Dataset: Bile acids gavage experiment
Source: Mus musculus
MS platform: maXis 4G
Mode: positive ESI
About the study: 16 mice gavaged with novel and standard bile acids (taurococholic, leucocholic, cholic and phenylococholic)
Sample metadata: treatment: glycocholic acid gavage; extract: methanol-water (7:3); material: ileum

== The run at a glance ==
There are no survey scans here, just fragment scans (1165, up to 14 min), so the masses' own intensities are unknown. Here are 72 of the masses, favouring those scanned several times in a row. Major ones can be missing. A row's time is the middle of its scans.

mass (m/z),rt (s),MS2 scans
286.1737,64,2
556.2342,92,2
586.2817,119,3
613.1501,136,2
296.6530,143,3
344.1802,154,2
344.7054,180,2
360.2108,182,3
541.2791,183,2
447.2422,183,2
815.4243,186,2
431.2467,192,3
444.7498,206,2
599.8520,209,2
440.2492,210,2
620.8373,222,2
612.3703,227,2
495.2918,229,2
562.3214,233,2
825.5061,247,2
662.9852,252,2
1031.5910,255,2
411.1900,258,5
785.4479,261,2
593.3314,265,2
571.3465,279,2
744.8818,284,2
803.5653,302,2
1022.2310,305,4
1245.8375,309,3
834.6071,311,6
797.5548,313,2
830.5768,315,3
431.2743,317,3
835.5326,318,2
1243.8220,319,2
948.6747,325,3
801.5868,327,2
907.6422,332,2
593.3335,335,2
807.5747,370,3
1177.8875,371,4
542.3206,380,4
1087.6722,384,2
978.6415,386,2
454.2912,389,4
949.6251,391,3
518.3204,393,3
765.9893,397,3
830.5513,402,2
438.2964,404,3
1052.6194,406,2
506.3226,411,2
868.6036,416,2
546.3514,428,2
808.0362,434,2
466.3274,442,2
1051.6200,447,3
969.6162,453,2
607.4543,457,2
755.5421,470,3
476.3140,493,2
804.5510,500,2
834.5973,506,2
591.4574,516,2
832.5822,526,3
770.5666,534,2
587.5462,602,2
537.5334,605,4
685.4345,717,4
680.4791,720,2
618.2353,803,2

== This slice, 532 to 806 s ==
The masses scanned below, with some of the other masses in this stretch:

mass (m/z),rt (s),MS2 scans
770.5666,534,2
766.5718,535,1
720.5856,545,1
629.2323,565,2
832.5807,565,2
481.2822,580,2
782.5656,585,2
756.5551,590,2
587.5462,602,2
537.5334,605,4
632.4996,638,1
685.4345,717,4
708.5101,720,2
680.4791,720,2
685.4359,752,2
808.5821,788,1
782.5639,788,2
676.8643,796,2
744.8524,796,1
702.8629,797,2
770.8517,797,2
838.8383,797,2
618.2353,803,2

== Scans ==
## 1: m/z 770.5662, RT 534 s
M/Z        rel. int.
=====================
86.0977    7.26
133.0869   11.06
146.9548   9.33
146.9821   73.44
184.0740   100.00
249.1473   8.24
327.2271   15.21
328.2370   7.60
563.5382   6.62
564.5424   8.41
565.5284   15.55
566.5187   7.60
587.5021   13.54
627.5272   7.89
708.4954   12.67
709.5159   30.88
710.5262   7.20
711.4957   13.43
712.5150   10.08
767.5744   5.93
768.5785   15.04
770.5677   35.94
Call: Ion C43H81NO8P+, likely [M+H]+ of C43H80NO8P; structure open. Estimated probability 0.77. Class: Glycerophospholipids.
Annotated peaks: 184.0740 C5H15NO4P+ | 249.1473 C15H21O3+ | 563.5382 C37H71O3+ | 587.5021 C38H67O4+ loss of C5H14NO4P | 708.4954 C40H71NO7P+ | 709.5159 C41H74O7P+ loss of C2H7NO | 711.4957 C40H72O8P+ loss of C3H9N | 770.5677 precursor

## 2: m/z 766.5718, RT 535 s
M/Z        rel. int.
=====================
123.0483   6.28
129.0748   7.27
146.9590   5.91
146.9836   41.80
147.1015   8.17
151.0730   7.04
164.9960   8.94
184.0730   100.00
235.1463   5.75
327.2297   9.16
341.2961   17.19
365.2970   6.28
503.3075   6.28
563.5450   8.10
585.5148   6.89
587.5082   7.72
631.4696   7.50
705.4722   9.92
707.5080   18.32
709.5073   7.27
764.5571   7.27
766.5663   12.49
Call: Tentative composition C44H81NO7P+. Estimated probability 0.84. Class: Glycerophospholipids.
Annotated peaks: 146.9836 C4H4O4P+ | 147.1015 C7H15O3+ | 184.0730 C5H15NO4P+ | 235.1463 C11H24O3P+ | 631.4696 C35H68O7P+ loss of C9H13N | 766.5663 precursor

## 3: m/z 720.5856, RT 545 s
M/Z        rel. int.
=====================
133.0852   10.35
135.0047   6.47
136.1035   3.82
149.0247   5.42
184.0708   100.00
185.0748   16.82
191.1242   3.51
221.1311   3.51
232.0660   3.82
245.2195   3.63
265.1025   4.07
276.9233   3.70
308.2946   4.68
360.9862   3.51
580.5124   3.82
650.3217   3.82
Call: Ion formula C40H83NO7P+; adduct and structure open.

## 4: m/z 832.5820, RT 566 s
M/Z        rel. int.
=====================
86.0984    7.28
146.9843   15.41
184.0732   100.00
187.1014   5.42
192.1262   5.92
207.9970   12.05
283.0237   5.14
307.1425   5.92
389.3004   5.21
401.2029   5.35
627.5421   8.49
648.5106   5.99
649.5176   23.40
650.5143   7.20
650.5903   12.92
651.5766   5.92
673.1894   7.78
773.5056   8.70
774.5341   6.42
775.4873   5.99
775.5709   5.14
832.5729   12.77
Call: Ion C48H83NO8P+, likely [M+H]+ of C48H82NO8P; structure open. Estimated probability 0.84. Class: Glycerophospholipids.
Annotated peaks: 146.9843 C4H4O4P+ | 184.0732 C5H15NO4P+

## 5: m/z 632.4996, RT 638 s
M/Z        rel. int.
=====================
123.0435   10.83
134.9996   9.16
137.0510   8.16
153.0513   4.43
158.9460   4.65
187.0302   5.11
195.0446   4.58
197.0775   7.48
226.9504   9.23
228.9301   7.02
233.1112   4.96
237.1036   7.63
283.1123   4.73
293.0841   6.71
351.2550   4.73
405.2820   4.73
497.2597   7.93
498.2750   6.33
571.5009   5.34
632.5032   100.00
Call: Tentative composition C40H67NNaO3+. This ion alone may not settle the call.

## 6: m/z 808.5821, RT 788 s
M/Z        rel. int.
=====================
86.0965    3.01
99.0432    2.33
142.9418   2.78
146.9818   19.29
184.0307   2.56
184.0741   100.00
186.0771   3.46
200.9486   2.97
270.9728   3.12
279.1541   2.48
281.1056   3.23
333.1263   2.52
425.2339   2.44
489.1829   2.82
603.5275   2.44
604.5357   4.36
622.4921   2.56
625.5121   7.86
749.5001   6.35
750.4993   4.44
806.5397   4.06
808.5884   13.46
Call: Probably PC 38:5, C46H82NO8P, as [M+H]+. A better scan would help confirm this. Estimated probability 0.86.
Annotated peaks: 184.0741 C5H15NO4P+ | 808.5884 precursor

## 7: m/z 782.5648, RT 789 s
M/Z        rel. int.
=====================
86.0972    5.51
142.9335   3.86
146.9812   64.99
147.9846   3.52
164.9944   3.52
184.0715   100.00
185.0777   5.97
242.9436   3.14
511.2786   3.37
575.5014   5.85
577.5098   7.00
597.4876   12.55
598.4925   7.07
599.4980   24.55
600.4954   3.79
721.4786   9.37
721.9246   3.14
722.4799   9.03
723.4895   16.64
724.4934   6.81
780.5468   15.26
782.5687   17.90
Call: Tentative composition C42H82NNaO8P+. Estimated probability 0.64.
Annotated peaks: 86.0972 C5H12N+ | 146.9812 C2H5NaO4P+ | 723.4895 C39H73NaO8P+ loss of C3H9N | 782.5687 precursor

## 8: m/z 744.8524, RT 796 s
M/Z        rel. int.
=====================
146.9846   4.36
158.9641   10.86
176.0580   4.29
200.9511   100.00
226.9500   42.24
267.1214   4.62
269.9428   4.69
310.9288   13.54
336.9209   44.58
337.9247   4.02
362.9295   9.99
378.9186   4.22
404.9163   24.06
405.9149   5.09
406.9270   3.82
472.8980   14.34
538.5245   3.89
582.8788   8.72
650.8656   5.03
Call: Reads as salt cluster ion (C8H13O22PNa11+). Estimated probability 0.62.

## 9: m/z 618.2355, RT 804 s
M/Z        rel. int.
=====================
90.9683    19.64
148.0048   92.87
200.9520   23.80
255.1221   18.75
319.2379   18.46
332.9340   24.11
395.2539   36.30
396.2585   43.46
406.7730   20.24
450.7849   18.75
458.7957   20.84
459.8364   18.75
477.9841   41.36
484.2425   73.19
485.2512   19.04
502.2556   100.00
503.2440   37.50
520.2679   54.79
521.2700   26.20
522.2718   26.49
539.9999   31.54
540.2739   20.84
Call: Tentatively 3-Sulfocholyltaurine, CC(CCC(=O)NCCS(=O)(=O)O)C1CCC2C3C(O)CC4CC(OS(=O)(=O)O)CCC4(C)C3CC(O)C12C or a related isomer (C26H45NO10S2, [M+Na]+). Estimated probability 0.52. Class: Steroids and steroid derivatives.
Possible structures for C26H45NO10S2 [M+Na]+ (probability): 0.25 3-Sulfocholyltaurine, CC(CCC(=O)NCCS(=O)(=O)O)C1CCC2C3C(O)CC4CC(OS(=O)(=O)O)CCC4(C)C3CC(O)C12C | 0.07 CC(CCC(=O)NCCS(=O)(=O)O)C1CCC2C3C(OS(=O)(=O)O)CC4CC(O)CCC4(C)C3CC(O)C12C | 0.68 not listed
Annotated peaks: 148.0048 C2H7NNaO3S+ | 200.9520 C3H5O6S2+ | 332.9340 C8H6NaO9S2+ | 484.2425 C21H42NO7S2+ loss of C5H3NaO3 | 485.2512 C23H42NaO7S+ loss of C3H3NO3S | 503.2440 C23H44NaO6S2+ loss of C3HNO4 | 540.2739 C26H45NaO8S+•

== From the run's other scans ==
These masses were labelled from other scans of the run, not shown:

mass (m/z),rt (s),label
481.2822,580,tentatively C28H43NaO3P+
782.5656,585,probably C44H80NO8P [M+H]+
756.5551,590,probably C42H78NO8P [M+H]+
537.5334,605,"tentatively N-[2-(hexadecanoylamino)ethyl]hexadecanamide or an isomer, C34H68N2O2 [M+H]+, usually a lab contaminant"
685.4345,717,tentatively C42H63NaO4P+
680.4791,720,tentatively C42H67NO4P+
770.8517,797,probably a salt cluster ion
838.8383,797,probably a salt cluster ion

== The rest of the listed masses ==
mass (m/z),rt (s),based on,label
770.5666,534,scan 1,probably C43H80NO8P [M+H]+
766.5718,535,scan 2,tentatively C44H81NO7P+
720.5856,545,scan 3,probably C40H83NO7P+
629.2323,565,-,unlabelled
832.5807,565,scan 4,probably C48H82NO8P [M+H]+
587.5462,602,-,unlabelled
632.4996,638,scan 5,tentatively C40H67NNaO3+
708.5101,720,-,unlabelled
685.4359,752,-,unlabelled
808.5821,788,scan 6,"likely PC 38:5, C46H82NO8P [M+H]+"
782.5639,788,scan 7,tentatively C42H82NNaO8P+
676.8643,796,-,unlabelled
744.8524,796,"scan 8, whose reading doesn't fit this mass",unlabelled
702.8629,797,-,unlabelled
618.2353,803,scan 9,"tentatively 3-Sulfocholyltaurine or an isomer, C26H45NO10S2 [M+Na]+"